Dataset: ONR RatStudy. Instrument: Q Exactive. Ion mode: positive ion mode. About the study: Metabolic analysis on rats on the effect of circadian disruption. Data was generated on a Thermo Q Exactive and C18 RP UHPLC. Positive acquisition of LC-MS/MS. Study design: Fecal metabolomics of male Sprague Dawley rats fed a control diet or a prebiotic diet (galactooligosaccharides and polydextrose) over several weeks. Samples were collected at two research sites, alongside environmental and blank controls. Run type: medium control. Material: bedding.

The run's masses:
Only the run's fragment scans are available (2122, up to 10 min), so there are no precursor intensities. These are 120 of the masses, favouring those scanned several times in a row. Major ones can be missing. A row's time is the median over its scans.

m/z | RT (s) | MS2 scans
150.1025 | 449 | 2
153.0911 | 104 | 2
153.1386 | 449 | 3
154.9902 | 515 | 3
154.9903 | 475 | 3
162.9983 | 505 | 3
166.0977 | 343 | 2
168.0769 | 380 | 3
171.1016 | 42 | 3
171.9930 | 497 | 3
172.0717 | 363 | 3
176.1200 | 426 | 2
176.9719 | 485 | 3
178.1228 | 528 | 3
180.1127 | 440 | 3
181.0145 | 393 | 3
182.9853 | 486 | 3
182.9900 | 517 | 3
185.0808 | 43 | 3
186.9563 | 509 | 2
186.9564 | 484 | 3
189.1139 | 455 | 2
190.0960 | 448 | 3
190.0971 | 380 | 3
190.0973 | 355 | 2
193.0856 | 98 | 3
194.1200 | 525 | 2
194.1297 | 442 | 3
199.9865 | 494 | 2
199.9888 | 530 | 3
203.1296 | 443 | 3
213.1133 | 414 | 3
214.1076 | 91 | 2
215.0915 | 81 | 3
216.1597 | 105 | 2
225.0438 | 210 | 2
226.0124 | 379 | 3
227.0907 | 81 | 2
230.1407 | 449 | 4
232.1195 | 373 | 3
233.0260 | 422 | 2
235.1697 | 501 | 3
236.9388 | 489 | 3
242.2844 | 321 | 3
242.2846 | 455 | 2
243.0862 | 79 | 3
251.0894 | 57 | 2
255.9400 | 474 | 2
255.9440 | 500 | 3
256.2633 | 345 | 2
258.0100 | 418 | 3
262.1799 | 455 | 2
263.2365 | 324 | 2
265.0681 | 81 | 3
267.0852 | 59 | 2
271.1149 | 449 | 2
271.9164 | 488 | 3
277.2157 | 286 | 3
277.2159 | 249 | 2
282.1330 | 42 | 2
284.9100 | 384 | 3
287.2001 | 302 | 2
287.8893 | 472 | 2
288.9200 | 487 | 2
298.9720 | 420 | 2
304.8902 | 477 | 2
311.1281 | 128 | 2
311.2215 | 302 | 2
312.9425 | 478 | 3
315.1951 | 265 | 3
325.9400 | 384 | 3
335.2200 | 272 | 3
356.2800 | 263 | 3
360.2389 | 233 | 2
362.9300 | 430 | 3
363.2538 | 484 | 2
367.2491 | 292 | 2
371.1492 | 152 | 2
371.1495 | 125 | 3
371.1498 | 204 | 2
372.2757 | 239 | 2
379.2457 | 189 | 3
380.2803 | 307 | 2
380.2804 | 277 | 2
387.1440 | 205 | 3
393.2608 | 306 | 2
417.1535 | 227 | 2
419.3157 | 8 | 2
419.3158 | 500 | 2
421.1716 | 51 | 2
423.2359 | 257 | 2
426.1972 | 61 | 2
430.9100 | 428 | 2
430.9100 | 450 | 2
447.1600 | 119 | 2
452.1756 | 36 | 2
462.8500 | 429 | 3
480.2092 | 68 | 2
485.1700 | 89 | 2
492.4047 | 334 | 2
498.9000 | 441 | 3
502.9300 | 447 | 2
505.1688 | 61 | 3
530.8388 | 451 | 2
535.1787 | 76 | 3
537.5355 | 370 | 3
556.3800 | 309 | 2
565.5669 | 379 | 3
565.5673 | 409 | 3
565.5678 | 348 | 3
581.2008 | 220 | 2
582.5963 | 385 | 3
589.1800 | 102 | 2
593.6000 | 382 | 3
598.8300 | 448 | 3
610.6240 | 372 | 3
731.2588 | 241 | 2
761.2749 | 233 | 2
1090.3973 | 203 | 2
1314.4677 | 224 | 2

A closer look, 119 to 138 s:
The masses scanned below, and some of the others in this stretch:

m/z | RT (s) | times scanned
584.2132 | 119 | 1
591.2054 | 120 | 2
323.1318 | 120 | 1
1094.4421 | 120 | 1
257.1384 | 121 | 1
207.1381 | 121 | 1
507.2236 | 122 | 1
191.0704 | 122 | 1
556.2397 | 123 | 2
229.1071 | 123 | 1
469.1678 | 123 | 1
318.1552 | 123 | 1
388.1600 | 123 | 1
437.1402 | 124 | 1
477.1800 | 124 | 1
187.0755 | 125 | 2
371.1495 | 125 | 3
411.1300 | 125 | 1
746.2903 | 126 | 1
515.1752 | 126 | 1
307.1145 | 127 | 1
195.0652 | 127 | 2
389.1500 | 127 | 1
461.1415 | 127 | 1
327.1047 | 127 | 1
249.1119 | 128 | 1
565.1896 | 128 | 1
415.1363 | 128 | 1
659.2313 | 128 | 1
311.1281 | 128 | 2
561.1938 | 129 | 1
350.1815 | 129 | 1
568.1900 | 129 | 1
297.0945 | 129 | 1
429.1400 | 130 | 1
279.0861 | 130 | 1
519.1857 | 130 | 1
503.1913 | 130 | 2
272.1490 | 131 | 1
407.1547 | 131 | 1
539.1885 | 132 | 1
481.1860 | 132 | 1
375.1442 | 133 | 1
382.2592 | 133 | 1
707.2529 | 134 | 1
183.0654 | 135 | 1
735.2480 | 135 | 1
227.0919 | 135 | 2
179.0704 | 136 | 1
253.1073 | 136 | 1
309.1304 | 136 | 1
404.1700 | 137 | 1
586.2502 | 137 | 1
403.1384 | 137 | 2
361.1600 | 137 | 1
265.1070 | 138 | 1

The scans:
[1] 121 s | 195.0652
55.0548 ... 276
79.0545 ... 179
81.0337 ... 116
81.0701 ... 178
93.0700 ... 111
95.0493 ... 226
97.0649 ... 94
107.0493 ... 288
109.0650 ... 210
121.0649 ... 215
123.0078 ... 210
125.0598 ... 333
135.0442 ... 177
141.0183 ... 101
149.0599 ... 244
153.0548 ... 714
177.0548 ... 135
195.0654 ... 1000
Ion formula C10H11O4+; adduct and structure open.
Peak formulas, by exact mass:
- 195.0654: C10H11O4+ (precursor)
- 177.0548: C10H9O3+ loss of H2O
- 153.0548: C8H9O3+ loss of C2H2O
- 149.0599: C9H9O2+ loss of CH2O2
- 141.0183: C6H5O4+ loss of C4H6
- 135.0442: C8H7O2+ loss of C2H4O2
- 125.0598: C7H9O2+ loss of C3H2O2
- 121.0649: C8H9O+ loss of C2H2O3
- 109.0650: C7H9O+ loss of C3H2O3
- 107.0493: C7H7O+ loss of C3H4O3
- 97.0649: C6H9O+ loss of C4H2O3
- 95.0493: C6H7O+
- 93.0700: C7H9+
- 81.0701: C6H9+
- 81.0337: C5H5O+
- 79.0545: C6H7+
- 55.0548: C4H7+

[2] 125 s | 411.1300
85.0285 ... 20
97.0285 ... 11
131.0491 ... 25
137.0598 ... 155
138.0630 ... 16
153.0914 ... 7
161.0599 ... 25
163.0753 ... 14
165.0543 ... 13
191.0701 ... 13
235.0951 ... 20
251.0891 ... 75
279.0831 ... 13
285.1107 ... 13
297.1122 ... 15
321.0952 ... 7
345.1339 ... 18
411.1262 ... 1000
Best ion formula, uncertain: C19H23O10+.
Peak formulas, by exact mass:
- 411.1262: C19H23O10+ (precursor)
- 297.1122: C18H17O4+
- 285.1107: C17H17O4+
- 191.0701: C11H11O3+
- 165.0543: C9H9O3+
- 163.0753: C10H11O2+
- 161.0599: C10H9O2+
- 153.0914: C9H13O2+
- 137.0598: C8H9O2+
- 131.0491: C9H7O+
- 97.0285: C5H5O2+
- 85.0285: C4H5O2+

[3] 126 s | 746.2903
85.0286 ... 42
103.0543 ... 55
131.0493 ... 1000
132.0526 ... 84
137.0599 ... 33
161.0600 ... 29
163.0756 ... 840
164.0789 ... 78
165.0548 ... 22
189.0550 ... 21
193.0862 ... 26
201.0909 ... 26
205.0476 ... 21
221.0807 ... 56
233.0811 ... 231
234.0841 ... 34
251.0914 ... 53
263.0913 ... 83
Likely formula C33H44O18 ([M+NH4]+, ion C33H48NO18+). Likely class: Lignan glycosides.
Peak formulas, by exact mass:
- 263.0913: C14H15O5+
- 251.0914: C13H15O5+
- 233.0811: C13H13O4+
- 221.0807: C12H13O4+
- 163.0756: C10H11O2+
- 131.0493: C9H7O+
- 103.0543: C8H7+
- 85.0286: C4H5O2+

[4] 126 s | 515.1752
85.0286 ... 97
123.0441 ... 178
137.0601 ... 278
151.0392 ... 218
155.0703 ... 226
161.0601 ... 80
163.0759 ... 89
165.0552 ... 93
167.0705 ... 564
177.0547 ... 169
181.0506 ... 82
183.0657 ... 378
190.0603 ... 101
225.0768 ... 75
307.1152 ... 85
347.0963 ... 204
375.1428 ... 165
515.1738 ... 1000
Best ion formula, uncertain: C23H31O13+.
Peak formulas, by exact mass:
- 515.1738: C23H31O13+ (precursor)
- 375.1428: C20H23O7+
- 347.0963: C14H19O10+
- 225.0768: C11H13O5+
- 183.0657: C9H11O4+
- 181.0506: C9H9O4+
- 177.0547: C10H9O3+
- 167.0705: C9H11O3+
- 165.0552: C9H9O3+
- 163.0759: C10H11O2+
- 161.0601: C10H9O2+
- 155.0703: C8H11O3+
- 151.0392: C8H7O3+
- 137.0601: C8H9O2+
- 123.0441: C7H7O2+
- 85.0286: C4H5O2+

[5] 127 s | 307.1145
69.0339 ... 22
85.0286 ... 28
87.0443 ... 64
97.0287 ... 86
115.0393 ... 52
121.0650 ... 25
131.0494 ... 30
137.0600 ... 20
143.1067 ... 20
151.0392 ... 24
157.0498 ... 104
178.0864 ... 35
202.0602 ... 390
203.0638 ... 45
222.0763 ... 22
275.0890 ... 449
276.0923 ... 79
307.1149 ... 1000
Likely formula C14H20O6 ([M+Na]+, ion C14H20NaO6+).
Peak formulas, by exact mass:
- 307.1149: C14H20NaO6+ (precursor)
- 275.0890: C13H16NaO5+ loss of CH4O
- 202.0602: C10H11NaO3+•
- 157.0498: C7H9O4+
- 151.0392: C8H7O3+
- 143.1067: C8H15O2+
- 137.0600: C8H9O2+
- 131.0494: C9H7O+
- 121.0650: C8H9O+
- 115.0393: C5H7O3+
- 97.0287: C5H5O2+
- 87.0443: C4H7O2+
- 85.0286: C4H5O2+
- 69.0339: C4H5O+

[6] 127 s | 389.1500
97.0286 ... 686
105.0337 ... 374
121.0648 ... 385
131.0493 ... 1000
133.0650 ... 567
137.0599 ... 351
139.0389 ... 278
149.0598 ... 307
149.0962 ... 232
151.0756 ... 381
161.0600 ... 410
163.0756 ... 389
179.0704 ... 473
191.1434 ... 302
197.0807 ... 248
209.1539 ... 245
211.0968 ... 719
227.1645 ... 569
Formula candidates: C23H21N2O4+ 0.42; C22H26ClO4+ 0.11.

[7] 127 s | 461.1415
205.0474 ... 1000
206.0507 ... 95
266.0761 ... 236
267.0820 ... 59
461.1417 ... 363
Likely formula C21H26O10 ([M+Na]+, ion C21H26NaO10+).
Possible structures for C21H26O10 [M+Na]+ (probability):
- COc1cc(C(=O)C(CO)Oc2c(OC)cc(C(O)C(O)CO)cc2OC)ccc1O (in silico), p=0.23
- none of these, p=0.77
Peak formulas, by exact mass:
- 461.1417: C21H26NaO10+ (precursor)
- 266.0761: C11H15NaO6+•
- 205.0474: C9H10NaO4+

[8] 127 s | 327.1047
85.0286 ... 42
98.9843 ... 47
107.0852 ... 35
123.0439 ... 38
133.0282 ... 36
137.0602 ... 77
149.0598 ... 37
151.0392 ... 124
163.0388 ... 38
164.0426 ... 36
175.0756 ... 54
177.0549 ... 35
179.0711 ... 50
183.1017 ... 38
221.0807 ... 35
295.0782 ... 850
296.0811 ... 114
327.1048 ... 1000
Losses from the precursor: CH4O to 295.0782. Formula candidates: C13H20NaO8+ 0.29.

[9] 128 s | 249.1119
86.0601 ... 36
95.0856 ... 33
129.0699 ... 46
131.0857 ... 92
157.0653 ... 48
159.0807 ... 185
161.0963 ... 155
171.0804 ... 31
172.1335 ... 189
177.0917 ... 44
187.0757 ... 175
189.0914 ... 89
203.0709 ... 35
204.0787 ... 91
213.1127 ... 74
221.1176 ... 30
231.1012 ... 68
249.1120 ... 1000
Ion formula C14H17O4+; adduct and structure open.
Peak formulas, by exact mass:
- 249.1120: C14H17O4+ (precursor)
- 231.1012: C14H15O3+ loss of H2O
- 221.1176: C13H17O3+ loss of CO
- 204.0787: C12H12O3+•
- 203.0709: C12H11O3+ loss of C2H6O
- 189.0914: C12H13O2+ loss of C2H4O2
- 187.0757: C12H11O2+ loss of C2H6O2
- 177.0917: C11H13O2+ loss of C3H4O2
- 171.0804: C12H11O+ loss of C2H6O3
- 161.0963: C11H13O+ loss of C3H4O3
- 159.0807: C11H11O+ loss of C3H6O3
- 157.0653: C11H9O+ loss of C3H8O3
- 131.0857: C10H11+
- 129.0699: C10H9+
- 95.0856: C7H11+

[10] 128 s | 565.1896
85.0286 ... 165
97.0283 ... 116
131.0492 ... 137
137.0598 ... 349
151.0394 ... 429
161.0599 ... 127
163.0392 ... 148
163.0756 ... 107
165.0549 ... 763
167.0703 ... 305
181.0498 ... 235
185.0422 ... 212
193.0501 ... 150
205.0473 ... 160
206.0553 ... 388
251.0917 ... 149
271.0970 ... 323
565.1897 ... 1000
Fragments with one fitting formula: 85.0286 C4H5O2+. Formula candidates: C25H34NaO13+ 0.35.

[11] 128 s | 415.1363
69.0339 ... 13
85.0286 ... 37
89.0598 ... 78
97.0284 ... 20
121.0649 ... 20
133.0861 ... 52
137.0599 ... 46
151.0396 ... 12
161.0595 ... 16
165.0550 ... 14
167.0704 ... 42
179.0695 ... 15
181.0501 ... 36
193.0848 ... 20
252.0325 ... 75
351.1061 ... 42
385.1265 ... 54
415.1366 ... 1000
Best ion formula, uncertain: C20H24NaO8+.
Peak formulas, by exact mass:
- 415.1366: C20H24NaO8+ (precursor)
- 385.1265: C19H22NaO7+ loss of CH2O
- 193.0848: C9H14NaO3+
- 181.0501: C9H9O4+
- 179.0695: C10H11O3+
- 167.0704: C9H11O3+
- 165.0550: C9H9O3+
- 161.0595: C10H9O2+
- 151.0396: C8H7O3+
- 137.0599: C8H9O2+
- 133.0861: C6H13O3+
- 121.0649: C8H9O+
- 97.0284: C5H5O2+
- 89.0598: C4H9O2+
- 85.0286: C4H5O2+
- 69.0339: C4H5O+

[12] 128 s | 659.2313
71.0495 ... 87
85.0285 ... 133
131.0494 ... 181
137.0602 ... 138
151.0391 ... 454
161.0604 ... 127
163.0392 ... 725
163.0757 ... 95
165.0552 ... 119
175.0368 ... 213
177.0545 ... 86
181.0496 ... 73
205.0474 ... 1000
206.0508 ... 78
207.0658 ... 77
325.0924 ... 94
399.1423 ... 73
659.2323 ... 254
Fragments with one fitting formula: 85.0285 C4H5O2+, 71.0495 C4H7O+. Formula candidates: C31H40NaO14+ 0.10.

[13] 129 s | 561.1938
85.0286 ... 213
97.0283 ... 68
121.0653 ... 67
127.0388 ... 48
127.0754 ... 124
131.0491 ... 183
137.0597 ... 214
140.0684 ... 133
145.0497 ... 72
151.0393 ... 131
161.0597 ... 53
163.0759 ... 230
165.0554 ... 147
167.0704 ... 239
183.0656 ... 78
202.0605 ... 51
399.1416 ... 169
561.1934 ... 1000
Best ion formula, uncertain: C26H34NaO12+.
Peak formulas, by exact mass:
- 561.1934: C26H34NaO12+ (precursor)
- 399.1416: C20H24NaO7+
- 202.0605: C10H11NaO3+•
- 183.0656: C9H11O4+
- 167.0704: C9H11O3+
- 165.0554: C9H9O3+
- 163.0759: C10H11O2+
- 161.0597: C10H9O2+
- 151.0393: C8H7O3+
- 145.0497: C6H9O4+
- 137.0597: C8H9O2+
- 131.0491: C9H7O+
- 127.0754: C7H11O2+
- 127.0388: C6H7O3+
- 121.0653: C8H9O+
- 97.0283: C5H5O2+
- 85.0286: C4H5O2+

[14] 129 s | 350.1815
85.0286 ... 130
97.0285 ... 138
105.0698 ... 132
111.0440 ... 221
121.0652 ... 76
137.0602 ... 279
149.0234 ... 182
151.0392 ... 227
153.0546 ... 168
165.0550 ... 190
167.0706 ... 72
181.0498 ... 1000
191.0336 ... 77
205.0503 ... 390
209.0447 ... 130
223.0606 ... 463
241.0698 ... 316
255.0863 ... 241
Fragments with one fitting formula: 121.0652 C8H9O+, 105.0698 C8H9+, 85.0286 C4H5O2+.

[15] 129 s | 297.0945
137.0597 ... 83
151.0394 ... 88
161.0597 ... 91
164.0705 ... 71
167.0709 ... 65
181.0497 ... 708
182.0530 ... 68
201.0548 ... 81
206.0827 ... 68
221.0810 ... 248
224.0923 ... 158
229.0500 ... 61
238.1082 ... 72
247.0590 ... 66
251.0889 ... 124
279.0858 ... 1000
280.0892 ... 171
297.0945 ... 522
Best ion formula, uncertain: C12H18NaO7+. Another ion of the same compound would help confirm this.
Peak formulas, by exact mass:
- 297.0945: C12H18NaO7+ (precursor)
- 279.0858: C12H16NaO6+ loss of H2O
- 251.0889: C11H16NaO5+ loss of CH2O2
- 221.0810: C12H13O4+
- 201.0548: C12H9O3+
- 181.0497: C9H9O4+
- 167.0709: C9H11O3+
- 161.0597: C10H9O2+
- 151.0394: C8H7O3+
- 137.0597: C8H9O2+

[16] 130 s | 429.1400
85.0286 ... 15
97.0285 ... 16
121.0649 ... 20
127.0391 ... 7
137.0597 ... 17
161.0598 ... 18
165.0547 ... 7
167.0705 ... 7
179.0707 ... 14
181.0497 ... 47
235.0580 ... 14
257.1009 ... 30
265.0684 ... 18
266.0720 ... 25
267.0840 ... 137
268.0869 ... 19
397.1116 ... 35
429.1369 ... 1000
Best ion formula, uncertain: C19H25O11+.

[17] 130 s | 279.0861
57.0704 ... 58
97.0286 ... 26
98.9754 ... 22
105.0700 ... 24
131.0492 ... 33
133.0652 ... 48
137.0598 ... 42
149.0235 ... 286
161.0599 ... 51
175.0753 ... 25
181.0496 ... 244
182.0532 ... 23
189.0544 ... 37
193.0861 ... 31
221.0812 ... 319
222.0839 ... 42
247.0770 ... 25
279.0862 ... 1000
Formula candidates: C14H15O6+ 0.87. The first would be C14H14O6 as [M+H]+. Assuming C14H15O6+: assigned ions: 221.0812 C12H13O4+, 193.0861 C11H13O3+, 189.0544 C11H9O3+, 181.0496 C9H9O4+, 175.0753 C11H11O2+, 161.0599 C10H9O2+, 149.0235 C8H5O3+, 137.0598 C8H9O2+, 133.0652 C9H9O+, 131.0492 C9H7O+, 105.0700 C8H9+, 97.0286 C5H5O2+, 57.0704 C4H9+.

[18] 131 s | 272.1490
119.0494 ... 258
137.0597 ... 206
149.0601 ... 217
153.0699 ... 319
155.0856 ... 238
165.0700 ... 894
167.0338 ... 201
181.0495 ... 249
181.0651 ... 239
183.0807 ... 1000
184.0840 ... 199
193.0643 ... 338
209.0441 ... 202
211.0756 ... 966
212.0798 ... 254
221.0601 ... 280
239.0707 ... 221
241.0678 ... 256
Not annotated.

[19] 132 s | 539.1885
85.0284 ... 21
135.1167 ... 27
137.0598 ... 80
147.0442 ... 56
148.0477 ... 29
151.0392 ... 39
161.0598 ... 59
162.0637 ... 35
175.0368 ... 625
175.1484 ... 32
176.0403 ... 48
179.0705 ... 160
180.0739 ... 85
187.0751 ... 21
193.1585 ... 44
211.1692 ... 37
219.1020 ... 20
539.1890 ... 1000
[M+Na]+ of C27H32O10; a weak lead is COc1cc(C(O)C(CO)Oc2ccc(C(O)C(CO)c3ccc(O)c(OC)c3)cc2OC)ccc1O or something close to it.
Possible structures for C27H32O10 [M+Na]+ (probability):
- COc1cc(C(O)C(CO)Oc2ccc(C(O)C(CO)c3ccc(O)c(OC)c3)cc2OC)ccc1O, p=0.41
- none of these, p=0.59
Peak formulas, by exact mass:
- 539.1890: C27H32NaO10+ (precursor)
- 211.1692: C13H23O2+
- 193.1585: C13H21O+
- 179.0705: C10H11O3+
- 175.1484: C13H19+
- 175.0368: C8H8NaO3+
- 161.0598: C10H9O2+
- 151.0392: C8H7O3+
- 147.0442: C9H7O2+
- 137.0598: C8H9O2+
- 135.1167: C10H15+

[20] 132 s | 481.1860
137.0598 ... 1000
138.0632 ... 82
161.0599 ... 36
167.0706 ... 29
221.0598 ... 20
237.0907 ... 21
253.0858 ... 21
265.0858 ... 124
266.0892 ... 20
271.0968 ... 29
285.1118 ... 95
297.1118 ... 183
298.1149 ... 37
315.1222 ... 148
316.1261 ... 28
Best ion formula, uncertain: C27H29O8+.
Peak formulas, by exact mass:
- 315.1222: C18H19O5+
- 297.1118: C18H17O4+
- 285.1118: C17H17O4+
- 265.0858: C17H13O3+
- 137.0598: C8H9O2+

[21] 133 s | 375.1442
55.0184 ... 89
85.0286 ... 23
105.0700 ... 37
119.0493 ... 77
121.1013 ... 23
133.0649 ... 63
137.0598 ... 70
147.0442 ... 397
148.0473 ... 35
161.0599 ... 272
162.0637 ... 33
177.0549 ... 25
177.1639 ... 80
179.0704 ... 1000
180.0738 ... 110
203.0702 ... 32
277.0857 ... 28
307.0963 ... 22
Likely formula C20H22O7 ([M+H]+, ion C20H23O7+).
Possible structures for C20H22O7 [M+H]+ (probability):
- Erythro-Guaiacylglycerol-beta-coniferyl aldehyde ether, COc1cc(C(O)C(CO)Oc2ccc(C=CC=O)cc2OC)ccc1O, p=0.21
- COc1cc(C(O)C(O)COc2ccc(C=CC=O)cc2OC)ccc1O, p=0.12
- none of these, p=0.67
Peak formulas, by exact mass:
- 179.0704: C10H11O3+
- 161.0599: C10H9O2+
- 147.0442: C9H7O2+
- 137.0598: C8H9O2+
- 133.0649: C9H9O+
- 119.0493: C8H7O+
- 55.0184: C3H3O+

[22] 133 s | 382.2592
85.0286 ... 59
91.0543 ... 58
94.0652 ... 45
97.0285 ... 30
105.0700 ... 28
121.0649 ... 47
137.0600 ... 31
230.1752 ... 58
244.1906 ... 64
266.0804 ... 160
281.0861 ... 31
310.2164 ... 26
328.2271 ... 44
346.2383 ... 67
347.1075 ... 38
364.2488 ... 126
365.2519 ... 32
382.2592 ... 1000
Best ion formula, uncertain: C21H36NO5+.
Peak formulas, by exact mass:
- 382.2592: C21H36NO5+ (precursor)
- 364.2488: C21H34NO4+ loss of H2O
- 346.2383: C21H32NO3+ loss of 2 H2O
- 328.2271: C21H30NO2+ loss of 3 H2O
- 310.2164: C21H28NO+
- 244.1906: C13H26NO3+
- 230.1752: C12H24NO3+
- 137.0600: C8H9O2+
- 121.0649: C8H9O+
- 105.0700: C8H9+
- 97.0285: C5H5O2+
- 94.0652: C6H8N+
- 91.0543: C7H7+
- 85.0286: C4H5O2+

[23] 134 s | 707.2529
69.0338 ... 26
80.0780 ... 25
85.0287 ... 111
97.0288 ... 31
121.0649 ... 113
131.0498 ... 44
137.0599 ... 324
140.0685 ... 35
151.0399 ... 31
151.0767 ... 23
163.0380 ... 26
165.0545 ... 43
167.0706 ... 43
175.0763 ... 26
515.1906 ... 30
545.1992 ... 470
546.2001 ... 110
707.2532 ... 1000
[M+Na]+ of C32H44O16; a weak lead is Clemastanin B, COc1cc(CC2COC(c3ccc(OC4OC(CO)C(O)C(O)C4O)c(OC)c3)C2CO)ccc1OC1OC(CO)C(O)C(O)C1O or something close to it.
Peak formulas, by exact mass:
- 707.2532: C32H44NaO16+ (precursor)
- 545.1992: C26H34NaO11+
- 175.0763: C11H11O2+
- 167.0706: C9H11O3+
- 165.0545: C9H9O3+
- 151.0399: C8H7O3+
- 137.0599: C8H9O2+
- 131.0498: C9H7O+
- 121.0649: C8H9O+
- 97.0288: C5H5O2+
- 85.0287: C4H5O2+
- 69.0338: C4H5O+

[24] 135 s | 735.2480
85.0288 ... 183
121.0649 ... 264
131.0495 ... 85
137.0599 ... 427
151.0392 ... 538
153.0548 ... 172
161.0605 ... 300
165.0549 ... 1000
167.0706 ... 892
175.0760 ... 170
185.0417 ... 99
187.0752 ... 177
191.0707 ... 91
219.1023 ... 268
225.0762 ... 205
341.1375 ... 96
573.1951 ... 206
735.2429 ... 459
Likely Medioresinol Di-O-, COc1cc(C2OCC3C(c4cc(OC)c(OC5OC(CO)C(O)C(O)C5O)c(OC)c4)OCC23)ccc1OC1OC(CO)C(O)C(O)C1O or a close isomer (C33H44O17, [M+Na]+).
Possible structures for C33H44O17 [M+Na]+ (probability):
- Medioresinol Di-O-, COc1cc(C2OCC3C(c4cc(OC)c(OC5OC(CO)C(O)C(O)C5O)c(OC)c4)OCC23)ccc1OC1OC(CO)C(O)C(O)C1O, p=0.15
- COc1ccc(C2OCC3C(c4cc(OC)c(OC5OC(CO)C(O)C(O)C5O)c(OC)c4)OCC23)cc1OC1OC(CO)C(O)C(O)C1O, p=0.03
- none of these, p=0.82
Peak formulas, by exact mass:
- 735.2429: C33H44NaO17+ (precursor)
- 573.1951: C27H34NaO12+
- 225.0762: C11H13O5+
- 219.1023: C13H15O3+
- 191.0707: C11H11O3+
- 187.0752: C12H11O2+
- 185.0417: C6H10NaO5+
- 175.0760: C11H11O2+
- 167.0706: C9H11O3+
- 165.0549: C9H9O3+
- 161.0605: C10H9O2+
- 153.0548: C8H9O3+
- 151.0392: C8H7O3+
- 137.0599: C8H9O2+
- 131.0495: C9H7O+
- 121.0649: C8H9O+
- 85.0288: C4H5O2+

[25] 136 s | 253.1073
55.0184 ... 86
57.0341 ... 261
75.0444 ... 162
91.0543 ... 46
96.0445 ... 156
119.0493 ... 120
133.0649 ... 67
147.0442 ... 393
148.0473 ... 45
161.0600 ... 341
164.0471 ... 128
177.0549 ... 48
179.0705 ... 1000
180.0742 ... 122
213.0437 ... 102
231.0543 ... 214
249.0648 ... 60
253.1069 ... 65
Likely formula C13H16O5 ([M+H]+, ion C13H17O5+).
Peak formulas, by exact mass:
- 253.1069: C13H17O5+ (precursor)
- 179.0705: C10H11O3+ loss of C3H6O2
- 177.0549: C10H9O3+ loss of C3H8O2
- 164.0471: C9H8O3+•
- 161.0600: C10H9O2+ loss of C3H8O3
- 147.0442: C9H7O2+
- 133.0649: C9H9O+
- 119.0493: C8H7O+
- 91.0543: C7H7+
- 75.0444: C3H7O2+
- 57.0341: C3H5O+
- 55.0184: C3H3O+

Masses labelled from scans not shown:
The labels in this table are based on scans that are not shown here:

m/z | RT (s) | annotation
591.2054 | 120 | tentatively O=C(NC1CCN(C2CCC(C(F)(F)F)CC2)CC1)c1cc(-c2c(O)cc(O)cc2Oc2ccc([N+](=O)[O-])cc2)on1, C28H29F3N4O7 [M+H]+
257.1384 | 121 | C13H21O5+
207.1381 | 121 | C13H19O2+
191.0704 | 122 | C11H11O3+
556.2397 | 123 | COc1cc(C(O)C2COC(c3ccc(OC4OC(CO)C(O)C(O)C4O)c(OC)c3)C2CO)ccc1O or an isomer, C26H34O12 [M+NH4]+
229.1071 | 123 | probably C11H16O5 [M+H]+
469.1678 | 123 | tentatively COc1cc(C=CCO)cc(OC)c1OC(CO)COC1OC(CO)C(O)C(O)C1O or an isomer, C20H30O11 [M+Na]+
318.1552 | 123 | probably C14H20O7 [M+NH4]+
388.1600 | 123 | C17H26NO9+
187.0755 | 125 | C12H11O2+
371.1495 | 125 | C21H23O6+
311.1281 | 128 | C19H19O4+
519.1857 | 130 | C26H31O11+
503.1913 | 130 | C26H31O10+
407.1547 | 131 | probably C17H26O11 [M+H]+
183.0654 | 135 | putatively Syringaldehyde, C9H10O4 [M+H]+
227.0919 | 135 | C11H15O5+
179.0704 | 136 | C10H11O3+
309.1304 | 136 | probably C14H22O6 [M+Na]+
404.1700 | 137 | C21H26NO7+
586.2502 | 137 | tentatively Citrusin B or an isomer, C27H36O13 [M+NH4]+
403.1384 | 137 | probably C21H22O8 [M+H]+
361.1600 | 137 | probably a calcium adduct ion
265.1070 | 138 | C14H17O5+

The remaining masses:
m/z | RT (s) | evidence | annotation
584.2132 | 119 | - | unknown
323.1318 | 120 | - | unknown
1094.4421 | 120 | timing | probably [2M+NH4]+ of the molecule that gives 556.2397 (C26H34O12)
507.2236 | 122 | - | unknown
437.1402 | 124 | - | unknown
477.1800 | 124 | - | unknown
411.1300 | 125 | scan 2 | tentatively C19H23O10+
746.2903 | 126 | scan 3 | probably C33H44O18 [M+NH4]+
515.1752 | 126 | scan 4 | tentatively C23H31O13+
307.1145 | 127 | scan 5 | probably C14H20O6 [M+Na]+
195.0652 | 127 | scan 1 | C10H11O4+
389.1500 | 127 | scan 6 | unknown
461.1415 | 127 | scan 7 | probably C21H26O10 [M+Na]+
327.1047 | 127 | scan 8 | unknown
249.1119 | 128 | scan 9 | C14H17O4+
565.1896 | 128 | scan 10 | unknown
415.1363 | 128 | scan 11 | tentatively C20H24NaO8+
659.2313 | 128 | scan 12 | unknown
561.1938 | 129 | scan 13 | tentatively C26H34NaO12+
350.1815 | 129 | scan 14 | unknown
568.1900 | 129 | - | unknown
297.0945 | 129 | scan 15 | tentatively C12H18NaO7+
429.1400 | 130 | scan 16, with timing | tentatively C19H25O11+, though it may just be [M+Na]+ of the molecule that gives 407.1547 (C17H26O11)
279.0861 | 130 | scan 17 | unknown
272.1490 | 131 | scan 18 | unknown
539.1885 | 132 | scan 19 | tentatively COc1cc(C(O)C(CO)Oc2ccc(C(O)C(CO)c3ccc(O)c(OC)c3)cc2OC)ccc1O or an isomer, C27H32O10 [M+Na]+
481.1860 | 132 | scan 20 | tentatively C27H29O8+
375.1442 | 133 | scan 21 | probably C20H22O7 [M+H]+
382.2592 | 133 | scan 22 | tentatively C21H36NO5+
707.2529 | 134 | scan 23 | tentatively Clemastanin B or an isomer, C32H44O16 [M+Na]+
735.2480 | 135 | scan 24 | likely Medioresinol Di-O- or an isomer, C33H44O17 [M+Na]+
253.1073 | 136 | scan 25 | probably C13H16O5 [M+H]+

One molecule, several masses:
- At 123 s, 2 masses probably come from one molecule, COc1cc(C(O)C2COC(c3ccc(OC4OC(CO)C(O)C(O)C4O)c(OC)c3)C2CO)ccc1O or an isomer (C26H34O12): 556.2397 [M+NH4]+ and 1094.4421 [2M+NH4]+.